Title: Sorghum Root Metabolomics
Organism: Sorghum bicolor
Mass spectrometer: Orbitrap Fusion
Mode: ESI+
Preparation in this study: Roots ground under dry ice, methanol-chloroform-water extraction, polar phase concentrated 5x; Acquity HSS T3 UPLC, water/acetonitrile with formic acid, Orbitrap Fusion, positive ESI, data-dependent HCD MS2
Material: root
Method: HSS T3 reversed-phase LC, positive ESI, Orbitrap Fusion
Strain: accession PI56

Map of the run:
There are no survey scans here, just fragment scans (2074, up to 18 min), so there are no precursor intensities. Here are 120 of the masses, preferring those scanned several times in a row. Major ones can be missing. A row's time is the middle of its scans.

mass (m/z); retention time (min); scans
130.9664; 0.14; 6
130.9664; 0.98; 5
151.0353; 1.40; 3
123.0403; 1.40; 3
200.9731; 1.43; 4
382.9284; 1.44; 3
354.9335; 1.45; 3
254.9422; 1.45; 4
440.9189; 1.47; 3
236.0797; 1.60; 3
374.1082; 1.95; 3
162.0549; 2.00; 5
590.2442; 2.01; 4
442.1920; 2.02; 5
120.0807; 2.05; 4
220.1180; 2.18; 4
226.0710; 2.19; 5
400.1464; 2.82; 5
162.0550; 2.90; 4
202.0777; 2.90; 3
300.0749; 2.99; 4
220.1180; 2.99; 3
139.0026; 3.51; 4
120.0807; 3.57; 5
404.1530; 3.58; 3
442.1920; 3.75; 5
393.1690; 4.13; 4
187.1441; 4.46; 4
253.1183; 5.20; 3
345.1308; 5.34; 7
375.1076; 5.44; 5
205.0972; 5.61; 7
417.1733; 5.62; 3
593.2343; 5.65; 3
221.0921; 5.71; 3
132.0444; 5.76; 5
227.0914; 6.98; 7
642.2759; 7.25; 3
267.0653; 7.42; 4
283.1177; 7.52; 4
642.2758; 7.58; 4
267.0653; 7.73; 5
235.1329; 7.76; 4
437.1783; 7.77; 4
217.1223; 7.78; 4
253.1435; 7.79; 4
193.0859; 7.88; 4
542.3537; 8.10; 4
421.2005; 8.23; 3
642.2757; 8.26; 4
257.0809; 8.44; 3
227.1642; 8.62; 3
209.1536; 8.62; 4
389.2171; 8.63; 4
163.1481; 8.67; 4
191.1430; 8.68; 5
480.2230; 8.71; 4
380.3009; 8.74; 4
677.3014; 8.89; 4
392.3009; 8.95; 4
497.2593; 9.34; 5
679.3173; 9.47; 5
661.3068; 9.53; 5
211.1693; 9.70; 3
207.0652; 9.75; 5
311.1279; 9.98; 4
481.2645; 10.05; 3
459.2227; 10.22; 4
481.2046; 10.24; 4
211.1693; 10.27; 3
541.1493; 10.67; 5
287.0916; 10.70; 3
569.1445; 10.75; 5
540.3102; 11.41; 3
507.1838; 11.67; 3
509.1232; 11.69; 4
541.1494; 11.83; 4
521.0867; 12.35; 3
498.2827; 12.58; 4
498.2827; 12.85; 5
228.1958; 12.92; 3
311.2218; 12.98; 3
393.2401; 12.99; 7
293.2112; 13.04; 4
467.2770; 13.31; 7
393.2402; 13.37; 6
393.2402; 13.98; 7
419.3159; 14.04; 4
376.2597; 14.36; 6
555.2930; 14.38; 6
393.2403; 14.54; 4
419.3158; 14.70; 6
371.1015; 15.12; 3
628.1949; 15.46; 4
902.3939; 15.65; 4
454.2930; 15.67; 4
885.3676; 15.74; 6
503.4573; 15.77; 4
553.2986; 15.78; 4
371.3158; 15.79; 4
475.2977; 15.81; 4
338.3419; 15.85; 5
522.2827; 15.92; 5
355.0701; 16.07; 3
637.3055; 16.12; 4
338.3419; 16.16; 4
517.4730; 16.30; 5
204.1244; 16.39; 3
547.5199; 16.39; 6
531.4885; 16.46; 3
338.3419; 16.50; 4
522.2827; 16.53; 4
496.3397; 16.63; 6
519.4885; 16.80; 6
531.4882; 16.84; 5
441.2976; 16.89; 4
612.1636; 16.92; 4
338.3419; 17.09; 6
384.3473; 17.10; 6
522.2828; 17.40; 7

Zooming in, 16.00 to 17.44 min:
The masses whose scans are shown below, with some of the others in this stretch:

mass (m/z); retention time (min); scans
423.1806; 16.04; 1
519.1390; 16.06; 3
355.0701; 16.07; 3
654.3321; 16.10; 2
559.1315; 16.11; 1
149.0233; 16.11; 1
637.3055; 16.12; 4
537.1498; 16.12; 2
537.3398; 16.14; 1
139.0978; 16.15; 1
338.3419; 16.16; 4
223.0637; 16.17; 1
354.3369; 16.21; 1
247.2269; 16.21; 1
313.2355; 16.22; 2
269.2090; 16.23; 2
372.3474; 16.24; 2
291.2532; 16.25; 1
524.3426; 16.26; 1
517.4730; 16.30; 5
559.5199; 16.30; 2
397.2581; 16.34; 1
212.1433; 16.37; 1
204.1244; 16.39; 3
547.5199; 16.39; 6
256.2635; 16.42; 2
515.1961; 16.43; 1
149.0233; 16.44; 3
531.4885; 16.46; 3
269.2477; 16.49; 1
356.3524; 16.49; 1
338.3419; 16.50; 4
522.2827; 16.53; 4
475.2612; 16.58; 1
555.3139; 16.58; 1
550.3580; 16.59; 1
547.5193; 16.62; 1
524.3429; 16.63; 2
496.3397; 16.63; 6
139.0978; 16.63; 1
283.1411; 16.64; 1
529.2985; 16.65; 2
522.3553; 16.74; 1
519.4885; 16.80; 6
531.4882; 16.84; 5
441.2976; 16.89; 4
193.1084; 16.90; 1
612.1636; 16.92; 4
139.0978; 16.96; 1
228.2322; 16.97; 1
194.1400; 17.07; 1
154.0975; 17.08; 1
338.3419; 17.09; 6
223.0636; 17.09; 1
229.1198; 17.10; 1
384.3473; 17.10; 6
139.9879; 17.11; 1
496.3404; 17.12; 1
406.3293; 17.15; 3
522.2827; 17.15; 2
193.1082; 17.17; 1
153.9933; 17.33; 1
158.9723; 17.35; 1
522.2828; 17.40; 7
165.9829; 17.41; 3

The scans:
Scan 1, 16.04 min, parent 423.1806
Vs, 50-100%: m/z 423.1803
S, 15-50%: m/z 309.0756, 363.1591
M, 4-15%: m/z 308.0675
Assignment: Ion formula C25H27O6+; adduct and structure open.
Fragment ions:
- 308.0675 C18H12O5+•
- 309.0756 C18H13O5+
- 423.1803 precursor

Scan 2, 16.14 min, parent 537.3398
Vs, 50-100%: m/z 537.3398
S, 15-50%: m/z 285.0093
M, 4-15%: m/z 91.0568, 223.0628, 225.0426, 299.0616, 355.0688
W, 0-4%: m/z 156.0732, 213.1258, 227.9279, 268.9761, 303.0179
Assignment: Ion formula C28H50NaO8+; adduct and structure open. This ion alone may not settle the call.

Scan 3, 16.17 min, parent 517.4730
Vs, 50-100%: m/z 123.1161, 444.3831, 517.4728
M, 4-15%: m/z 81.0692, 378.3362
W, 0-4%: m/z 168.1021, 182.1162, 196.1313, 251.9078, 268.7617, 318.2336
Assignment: Best formula C33H60N2O2 as [M+H]+; not identified further.
Fragment ions:
- 81.0692 C6H9+
- 123.1161 C9H15+
- 378.3362 C24H44NO2+
- 444.3831 C29H50NO2+ (loss of C4H11N)
- 517.4728 precursor

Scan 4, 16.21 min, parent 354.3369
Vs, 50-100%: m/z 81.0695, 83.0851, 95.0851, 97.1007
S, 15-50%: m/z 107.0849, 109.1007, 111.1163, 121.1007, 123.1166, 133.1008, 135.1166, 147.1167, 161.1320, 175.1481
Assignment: Ion formula C22H44NO2+; adduct and structure open.
Fragment ions:
- 81.0695 C6H9+
- 83.0851 C6H11+
- 95.0851 C7H11+
- 97.1007 C7H13+
- 107.0849 C8H11+
- 109.1007 C8H13+
- 111.1163 C8H15+
- 121.1007 C9H13+
- 123.1166 C9H15+
- 133.1008 C10H13+
- 135.1166 C10H15+
- 147.1167 C11H15+
- 161.1320 C12H17+
- 175.1481 C13H19+

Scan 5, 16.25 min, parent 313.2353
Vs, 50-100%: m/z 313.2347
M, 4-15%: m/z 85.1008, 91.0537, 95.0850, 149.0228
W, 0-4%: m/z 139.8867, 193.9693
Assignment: Ion C16H34NaO4+, likely [M+Na]+ of C16H34O4; structure open. This ion alone may not settle the call.
Fragment ions:
- 85.1008 C6H13+
- 91.0537 C7H7+
- 95.0850 C7H11+
- 313.2347 precursor

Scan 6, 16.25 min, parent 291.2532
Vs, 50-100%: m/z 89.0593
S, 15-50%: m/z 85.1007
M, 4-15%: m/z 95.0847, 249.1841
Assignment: Appears at about the same time as scan 5, and together they fit one molecule, C16H34O4, as [M+Na]+ there and [M+H]+ here. That would make the ion C16H35O4+.
Fragment ions:
- 85.1007 C6H13+
- 95.0847 C7H11+
Candidates for C16H34O4 [M+H]+, with the chance of each:
- 2-[2-(2-decoxyethoxy)ethoxy]ethanol, CCCCCCCCCCOCCOCCOCCO 0.14
- 1-[2-(2-hydroxyethoxy)ethoxy]dodecan-2-ol, CCCCCCCCCCC(O)COCCOCCO 0.04
- 2-[2-[2-(7-methylnonoxy)ethoxy]ethoxy]ethanol, CCC(C)CCCCCCOCCOCCOCCO 0.03
- none of these 0.79

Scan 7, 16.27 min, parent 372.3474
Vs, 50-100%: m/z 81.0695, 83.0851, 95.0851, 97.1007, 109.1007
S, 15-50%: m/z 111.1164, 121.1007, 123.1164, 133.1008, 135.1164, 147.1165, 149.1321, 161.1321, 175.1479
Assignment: Ion formula C22H46NO3+; adduct and structure open.
Fragment ions:
- 81.0695 C6H9+
- 83.0851 C6H11+
- 95.0851 C7H11+
- 97.1007 C7H13+
- 109.1007 C8H13+
- 111.1164 C8H15+
- 121.1007 C9H13+
- 123.1164 C9H15+
- 133.1008 C10H13+
- 135.1164 C10H15+
- 147.1165 C11H15+
- 149.1321 C11H17+
- 161.1321 C12H17+
- 175.1479 C13H19+

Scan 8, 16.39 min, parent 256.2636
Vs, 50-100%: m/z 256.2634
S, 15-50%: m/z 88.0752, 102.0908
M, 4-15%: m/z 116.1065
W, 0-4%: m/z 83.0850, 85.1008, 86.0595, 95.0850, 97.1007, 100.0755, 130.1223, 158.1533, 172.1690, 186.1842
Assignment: Level 3: C16H33NO | [M+H]+ | Palmitamide or isomer | C(CCCC)CCCCCCCCCCC(N)=O The spectrum does not place double bonds or branches.
Fragment ions:
- 83.0850 C6H11+
- 85.1008 C6H13+
- 86.0595 C4H8NO+
- 88.0752 C4H10NO+
- 97.1007 C7H13+
- 100.0755 C5H10NO+
- 102.0908 C5H12NO+
- 116.1065 C6H14NO+
- 130.1223 C7H16NO+
- 158.1533 C9H20NO+ (loss of C7H14)
- 172.1690 C10H22NO+ (loss of C6H12)
- 186.1842 C11H24NO+ (loss of C5H10)
- 256.2634 precursor

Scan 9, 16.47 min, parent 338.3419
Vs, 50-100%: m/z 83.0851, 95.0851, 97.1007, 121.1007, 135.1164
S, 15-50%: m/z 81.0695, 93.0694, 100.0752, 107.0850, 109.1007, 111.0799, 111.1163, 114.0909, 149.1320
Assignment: Ion formula C22H44NO+; adduct and structure open. Likely class: Fatty Acyls.
Fragment ions:
- 81.0695 C6H9+
- 83.0851 C6H11+
- 93.0694 C7H9+
- 95.0851 C7H11+
- 97.1007 C7H13+
- 100.0752 C5H10NO+
- 107.0850 C8H11+
- 109.1007 C8H13+
- 111.0799 C7H11O+
- 111.1163 C8H15+
- 114.0909 C6H12NO+
- 121.1007 C9H13+
- 135.1164 C10H15+
- 149.1320 C11H17+

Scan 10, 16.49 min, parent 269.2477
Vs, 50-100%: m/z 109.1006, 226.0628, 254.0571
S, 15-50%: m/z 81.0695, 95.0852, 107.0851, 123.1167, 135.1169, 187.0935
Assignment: Ion formula probably C17H33O2+. The call may need more than this one scan.

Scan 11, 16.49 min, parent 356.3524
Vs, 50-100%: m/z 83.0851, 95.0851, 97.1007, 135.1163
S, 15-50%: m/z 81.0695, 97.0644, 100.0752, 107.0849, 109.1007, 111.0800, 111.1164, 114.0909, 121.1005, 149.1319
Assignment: Ion C22H46NO2+, likely [M+H]+ of C22H45NO2; structure open. Likely class: Fatty Acyls.
Fragment ions:
- 81.0695 C6H9+
- 83.0851 C6H11+
- 95.0851 C7H11+
- 97.0644 C6H9O+
- 97.1007 C7H13+
- 100.0752 C5H10NO+
- 107.0849 C8H11+
- 109.1007 C8H13+
- 111.0800 C7H11O+
- 111.1164 C8H15+
- 114.0909 C6H12NO+
- 121.1005 C9H13+
- 135.1163 C10H15+
- 149.1319 C11H17+

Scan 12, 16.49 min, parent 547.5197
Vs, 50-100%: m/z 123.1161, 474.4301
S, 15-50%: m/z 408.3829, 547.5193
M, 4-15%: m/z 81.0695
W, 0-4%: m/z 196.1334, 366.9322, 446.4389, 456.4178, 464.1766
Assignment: Ion formula C35H67N2O2+; adduct and structure open.
Fragment ions:
- 81.0695 C6H9+
- 123.1161 C9H15+
- 408.3829 C26H50NO2+
- 474.4301 C31H56NO2+ (loss of C4H11N)
- 547.5193 precursor

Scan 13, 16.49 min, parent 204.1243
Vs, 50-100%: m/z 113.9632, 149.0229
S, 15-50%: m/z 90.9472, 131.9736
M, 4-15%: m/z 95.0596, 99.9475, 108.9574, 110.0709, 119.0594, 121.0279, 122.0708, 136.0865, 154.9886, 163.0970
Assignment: Ion formula probably C10H14N5+. The call may need more than this one scan. Some main peaks are unassigned, so the spectrum may be mixed.

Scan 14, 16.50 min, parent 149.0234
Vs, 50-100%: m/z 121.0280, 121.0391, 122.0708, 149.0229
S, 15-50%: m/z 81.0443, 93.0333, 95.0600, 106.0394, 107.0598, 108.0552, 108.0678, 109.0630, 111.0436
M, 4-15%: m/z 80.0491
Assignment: Ion formula C8H5O3+; adduct and structure open. Some main peaks are unassigned, so the spectrum may be mixed.

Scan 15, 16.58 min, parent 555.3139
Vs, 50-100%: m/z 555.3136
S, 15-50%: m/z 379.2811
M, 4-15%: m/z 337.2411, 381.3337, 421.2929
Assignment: Ion formula probably C27H48NaO10+.
Fragment ions:
- 379.2811 C21H40NaO4+
- 421.2929 C25H41O5+
- 555.3136 precursor

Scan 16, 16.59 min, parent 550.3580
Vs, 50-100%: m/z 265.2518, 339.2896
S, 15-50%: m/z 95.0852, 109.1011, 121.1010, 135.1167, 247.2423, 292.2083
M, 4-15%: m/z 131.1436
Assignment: Ion C27H52NO10+, likely [M+NH4]+ of C27H48O10; structure open.
Fragment ions:
- 95.0852 C7H11+
- 109.1011 C8H13+
- 121.1010 C9H13+
- 131.1436 C8H19O+
- 135.1167 C10H15+
- 265.2518 C18H33O+
Candidates for C27H48O10 [M+NH4]+, with the chance of each:
- CCCCCCCCC=CCCCCCCCC(=O)OCC(O)COC1OC(C(=O)O)C(O)C(O)C1O (in silico) 0.06
- CCCCCCCCC=CCCCCCCCC(=O)OCC(CO)OC1OC(C(=O)O)C(O)C(O)C1O (in silico) 0.06
- none of these 0.88

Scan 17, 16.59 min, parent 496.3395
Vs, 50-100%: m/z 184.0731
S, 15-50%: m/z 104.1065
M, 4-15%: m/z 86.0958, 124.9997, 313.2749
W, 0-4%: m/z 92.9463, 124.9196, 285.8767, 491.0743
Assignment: LPC 16:0, C24H50NO7P, [M+H]+; lysophosphatidylcholine by its class-specific fragments.
Fragment ions:
- 86.0958 C5H12N+
- 104.1065 C5H14NO+
- 124.9997 C2H6O4P+
- 184.0731 C5H15NO4P+

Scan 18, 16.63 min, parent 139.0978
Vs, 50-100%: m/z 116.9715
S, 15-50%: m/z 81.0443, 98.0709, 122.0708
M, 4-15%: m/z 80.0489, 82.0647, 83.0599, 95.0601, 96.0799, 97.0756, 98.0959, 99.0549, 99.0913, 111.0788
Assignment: Ion formula C6H11N4+; adduct and structure open. Some main peaks are unassigned, so the spectrum may be mixed.

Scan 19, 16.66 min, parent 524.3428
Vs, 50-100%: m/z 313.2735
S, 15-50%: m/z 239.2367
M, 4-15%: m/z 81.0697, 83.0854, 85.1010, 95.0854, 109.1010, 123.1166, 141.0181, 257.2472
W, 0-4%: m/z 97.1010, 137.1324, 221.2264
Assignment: Ion C25H50NO10+, likely [M+NH4]+ of C25H46O10; structure open.
Fragment ions:
- 81.0697 C6H9+
- 83.0854 C6H11+
- 85.1010 C6H13+
- 95.0854 C7H11+
- 109.1010 C8H13+
- 123.1166 C9H15+
- 141.0181 C6H5O4+
- 239.2367 C16H31O+
- 257.2472 C16H33O2+
- 313.2735 C19H37O3+
Candidates for C25H46O10 [M+NH4]+, with the chance of each:
- CCCCCCCCCCCCCCCC(=O)OCC(O)COC1OC(C(=O)O)C(O)C(O)C1O (in silico) 0.15
- CCCCCCCCCCCCCCCC(=O)OCC(CO)OC1OC(C(=O)O)C(O)C(O)C1O (in silico) 0.05
- none of these 0.80

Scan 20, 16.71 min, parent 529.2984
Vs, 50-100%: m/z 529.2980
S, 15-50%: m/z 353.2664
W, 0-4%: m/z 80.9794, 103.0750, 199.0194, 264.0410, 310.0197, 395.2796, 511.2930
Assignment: Appears at about the same time as scan 19, and the two masses fit one molecule, C25H46O10, as [M+NH4]+ there and [M+Na]+ here. That would make the ion C25H46NaO10+.

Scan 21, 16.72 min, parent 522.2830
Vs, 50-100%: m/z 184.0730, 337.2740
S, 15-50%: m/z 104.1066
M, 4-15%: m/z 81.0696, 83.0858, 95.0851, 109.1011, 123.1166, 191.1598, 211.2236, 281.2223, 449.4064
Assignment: Ion C24H45NO9P+, likely [M+H]+ of C24H44NO9P; structure open. Likely class: Glycerophospholipids.
Fragment ions:
- 81.0696 C6H9+
- 83.0858 C6H11+
- 95.0851 C7H11+
- 104.1066 C5H14NO+
- 109.1011 C8H13+
- 123.1166 C9H15+
- 184.0730 C5H15NO4P+
- 281.2223 C14H34O3P+

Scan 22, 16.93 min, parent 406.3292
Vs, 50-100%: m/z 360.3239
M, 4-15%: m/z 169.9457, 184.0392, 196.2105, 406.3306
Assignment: Ion C23H45NNaO3+, likely [M+Na]+ of C23H45NO3; structure open.

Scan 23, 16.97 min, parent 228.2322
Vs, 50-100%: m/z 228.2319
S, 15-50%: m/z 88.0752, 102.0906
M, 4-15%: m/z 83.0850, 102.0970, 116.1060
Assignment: Likely Tetradecanamide, CCCCCCCCCCCCCC(N)=O or a close isomer (C14H29NO, [M+H]+). Likely class: Fatty Acyls.
Fragment ions:
- 83.0850 C6H11+
- 88.0752 C4H10NO+
- 102.0906 C5H12NO+
- 116.1060 C6H14NO+
- 228.2319 precursor

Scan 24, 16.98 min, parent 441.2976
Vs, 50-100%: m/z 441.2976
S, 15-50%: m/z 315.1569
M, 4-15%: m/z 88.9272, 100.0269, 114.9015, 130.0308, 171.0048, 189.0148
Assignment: Ion formula C26H42NaO4+; adduct and structure open.

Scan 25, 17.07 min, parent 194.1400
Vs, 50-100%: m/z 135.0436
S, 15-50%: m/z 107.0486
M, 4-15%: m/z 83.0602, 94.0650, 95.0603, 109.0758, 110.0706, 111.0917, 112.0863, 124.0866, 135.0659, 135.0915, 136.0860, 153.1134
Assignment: Ion formula probably C9H16N5+. Some main peaks are unassigned, so the spectrum may be mixed.

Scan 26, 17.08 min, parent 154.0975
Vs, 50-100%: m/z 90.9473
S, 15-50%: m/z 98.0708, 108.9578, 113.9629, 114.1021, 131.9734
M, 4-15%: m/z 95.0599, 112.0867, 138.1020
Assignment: Ion formula probably C7H12N3O+. Some main peaks are unassigned, so the spectrum may be mixed.

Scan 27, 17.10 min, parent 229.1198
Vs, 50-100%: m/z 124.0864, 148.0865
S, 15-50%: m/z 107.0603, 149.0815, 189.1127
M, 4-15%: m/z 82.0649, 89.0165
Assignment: Ion formula probably C11H13N6+.
Fragment ions:
- 82.0649 C5H8N+
- 107.0603 C6H7N2+
- 124.0864 C6H10N3+
- 148.0865 C8H10N3+ (loss of C3H3N3)
- 149.0815 C7H9N4+ (loss of C4H4N2)
- 189.1127 C10H13N4+ (loss of CN2)
Candidates for C11H12N6 [M+H]+, with the chance of each:
- Cc1cc(C)nc(Nc2c(C#N)cnn2C)n1 0.07
- Cc1cc(C)nc(-n2nc(C)c(C#N)c2N)n1 0.04
- none of these 0.89

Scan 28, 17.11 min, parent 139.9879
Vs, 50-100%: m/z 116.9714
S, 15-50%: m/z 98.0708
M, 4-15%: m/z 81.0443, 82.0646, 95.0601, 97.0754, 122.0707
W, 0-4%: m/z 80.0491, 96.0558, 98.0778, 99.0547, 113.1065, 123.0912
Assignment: No confident formula. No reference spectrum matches.

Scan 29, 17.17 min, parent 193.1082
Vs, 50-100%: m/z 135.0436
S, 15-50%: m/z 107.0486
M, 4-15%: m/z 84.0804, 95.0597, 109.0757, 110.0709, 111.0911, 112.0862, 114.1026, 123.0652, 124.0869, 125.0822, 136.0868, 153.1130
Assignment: Fragments with one fitting formula: 153.1130 C7H13N4+, 136.0868 C7H10N3+, 125.0822 C5H9N4+, 124.0869 C6H10N3+, 123.0652 C4H11O4+, 112.0862 C5H10N3+, 111.0911 C6H11N2+, 110.0709 C5H8N3+, 109.0757 C6H9N2+, 95.0597 C5H7N2+, 84.0804 C5H10N+. No confident formula. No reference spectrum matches.

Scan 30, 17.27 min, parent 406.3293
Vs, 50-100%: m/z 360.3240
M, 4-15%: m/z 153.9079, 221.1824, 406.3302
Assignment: Ion formula probably C23H45NNaO3+.

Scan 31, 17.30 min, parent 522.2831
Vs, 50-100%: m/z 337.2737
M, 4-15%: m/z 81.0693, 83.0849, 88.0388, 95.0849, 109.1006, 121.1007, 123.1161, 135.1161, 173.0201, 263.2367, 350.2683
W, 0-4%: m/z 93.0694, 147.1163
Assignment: Ion C24H45NO9P+, likely [M+H]+ of C24H44NO9P; structure open. Likely class: Glycerophospholipids.
Fragment ions:
- 81.0693 C6H9+
- 83.0849 C6H11+
- 88.0388 C3H6NO2+
- 95.0849 C7H11+
- 109.1006 C8H13+
- 121.1007 C9H13+
- 123.1161 C9H15+
- 135.1161 C10H15+
- 173.0201 C3H10O6P+
- 263.2367 C18H31O+
- 350.2683 C21H36NO3+

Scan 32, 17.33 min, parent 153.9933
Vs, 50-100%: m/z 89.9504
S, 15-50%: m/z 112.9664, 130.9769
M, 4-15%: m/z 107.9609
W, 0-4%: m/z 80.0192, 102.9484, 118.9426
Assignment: Likely inorganic or metal-containing ion.

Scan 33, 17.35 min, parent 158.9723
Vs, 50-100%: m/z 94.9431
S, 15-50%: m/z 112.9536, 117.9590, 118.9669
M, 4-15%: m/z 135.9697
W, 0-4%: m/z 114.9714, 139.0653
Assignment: Likely inorganic or metal-containing ion.

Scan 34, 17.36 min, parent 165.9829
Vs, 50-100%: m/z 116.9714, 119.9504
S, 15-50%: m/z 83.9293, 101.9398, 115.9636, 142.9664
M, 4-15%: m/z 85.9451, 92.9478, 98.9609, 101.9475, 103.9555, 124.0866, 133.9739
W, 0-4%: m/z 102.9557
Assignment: Likely inorganic or metal-containing ion.

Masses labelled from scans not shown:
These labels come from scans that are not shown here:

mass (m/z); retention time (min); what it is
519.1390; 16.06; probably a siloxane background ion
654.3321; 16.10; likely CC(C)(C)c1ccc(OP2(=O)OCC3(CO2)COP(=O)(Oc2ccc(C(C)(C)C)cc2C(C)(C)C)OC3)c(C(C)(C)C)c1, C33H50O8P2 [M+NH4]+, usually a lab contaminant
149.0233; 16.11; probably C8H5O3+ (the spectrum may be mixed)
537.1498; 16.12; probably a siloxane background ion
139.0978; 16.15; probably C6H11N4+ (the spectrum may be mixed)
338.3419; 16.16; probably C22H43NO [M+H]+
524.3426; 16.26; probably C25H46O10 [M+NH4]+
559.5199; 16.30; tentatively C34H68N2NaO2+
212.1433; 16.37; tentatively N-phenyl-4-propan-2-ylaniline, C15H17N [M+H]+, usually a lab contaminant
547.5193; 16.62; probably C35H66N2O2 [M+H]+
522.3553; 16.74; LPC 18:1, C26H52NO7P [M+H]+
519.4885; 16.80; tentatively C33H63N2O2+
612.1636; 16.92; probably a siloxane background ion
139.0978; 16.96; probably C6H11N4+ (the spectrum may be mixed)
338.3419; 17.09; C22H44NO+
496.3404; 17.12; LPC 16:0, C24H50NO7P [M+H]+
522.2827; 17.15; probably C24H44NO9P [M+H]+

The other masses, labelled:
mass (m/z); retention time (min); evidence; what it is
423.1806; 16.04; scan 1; C25H27O6+
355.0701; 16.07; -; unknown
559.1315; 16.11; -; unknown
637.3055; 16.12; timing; probably [M+H]+ of the molecule that gives 654.3321 (C33H50O8P2), usually a lab contaminant
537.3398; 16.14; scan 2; probably C28H50NaO8+
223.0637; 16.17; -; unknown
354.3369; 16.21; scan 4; C22H44NO2+
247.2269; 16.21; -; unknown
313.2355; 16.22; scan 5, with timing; probably [M+Na]+ of the molecule that gives 291.2532 (C16H34O4)
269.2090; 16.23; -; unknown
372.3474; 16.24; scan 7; C22H46NO3+
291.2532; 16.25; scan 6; probably C16H34O4 [M+H]+
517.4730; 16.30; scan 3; probably C33H60N2O2 [M+H]+
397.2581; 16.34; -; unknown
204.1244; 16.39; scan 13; tentatively C10H14N5+ (the spectrum may be mixed)
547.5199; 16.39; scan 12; C35H67N2O2+
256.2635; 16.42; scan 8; tentatively Palmitamide or an isomer, C16H33NO [M+H]+, usually a lab contaminant
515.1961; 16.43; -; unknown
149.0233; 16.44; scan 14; probably C8H5O3+ (the spectrum may be mixed)
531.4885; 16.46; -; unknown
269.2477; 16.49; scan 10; tentatively C17H33O2+
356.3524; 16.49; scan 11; probably C22H45NO2 [M+H]+
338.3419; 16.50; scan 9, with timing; probably [M+H-H2O]+ of the molecule that gives 356.3524 (C22H45NO2)
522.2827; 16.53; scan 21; probably C24H44NO9P [M+H]+
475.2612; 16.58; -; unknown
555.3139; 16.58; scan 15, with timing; probably [M+Na]+ of the molecule that gives 550.3580 (C27H48O10)
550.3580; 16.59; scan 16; probably C27H48O10 [M+NH4]+
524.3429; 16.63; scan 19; probably C25H46O10 [M+NH4]+
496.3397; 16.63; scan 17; LPC 16:0, C24H50NO7P [M+H]+
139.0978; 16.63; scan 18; probably C6H11N4+ (the spectrum may be mixed)
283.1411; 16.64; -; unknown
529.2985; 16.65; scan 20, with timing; probably [M+Na]+ of the molecule that gives 524.3429 (C25H46O10)
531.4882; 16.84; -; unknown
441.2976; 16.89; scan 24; probably C26H42NaO4+
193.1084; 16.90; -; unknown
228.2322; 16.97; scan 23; likely Tetradecanamide or an isomer, C14H29NO [M+H]+, usually a lab contaminant
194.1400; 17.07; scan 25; tentatively C9H16N5+ (the spectrum may be mixed)
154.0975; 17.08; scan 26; tentatively C7H12N3O+ (the spectrum may be mixed)
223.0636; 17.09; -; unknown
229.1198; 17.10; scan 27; tentatively C11H13N6+
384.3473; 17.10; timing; probably [M+H]+ of the molecule that gives 406.3293 (C23H45NO3)
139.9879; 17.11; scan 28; unknown
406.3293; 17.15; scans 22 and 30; probably C23H45NO3 [M+Na]+
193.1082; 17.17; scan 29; unknown
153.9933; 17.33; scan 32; probably an inorganic or metal-containing ion
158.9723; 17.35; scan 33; probably an inorganic or metal-containing ion
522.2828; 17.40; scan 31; probably C24H44NO9P [M+H]+
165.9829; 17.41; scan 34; probably an inorganic or metal-containing ion

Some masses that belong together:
- At 16.10 min, 2 masses probably come from one molecule, likely CC(C)(C)c1ccc(OP2(=O)OCC3(CO2)COP(=O)(Oc2ccc(C(C)(C)C)cc2C(C)(C)C)OC3)c(C(C)(C)C)c1 (C33H50O8P2), usually a lab contaminant: 654.3321 [M+NH4]+ and 637.3055 [M+H]+.
- At 16.25 min, 2 masses probably come from one molecule, C16H34O4: 291.2532 [M+H]+ and 313.2355 [M+Na]+.
- At 16.49 min, 2 masses probably come from one molecule, C22H45NO2: 356.3524 [M+H]+ and 338.3419 [M+H-H2O]+.
- At 16.59 min, 2 masses probably come from one molecule, C27H48O10: 550.3580 [M+NH4]+ and 555.3139 [M+Na]+.
- At 16.63 min, 2 masses probably come from one molecule, C25H46O10: 524.3429 [M+NH4]+ and 529.2985 [M+Na]+.
- At 17.15 min, 2 masses probably come from one molecule, C23H45NO3: 406.3293 [M+Na]+ and 384.3473 [M+H]+.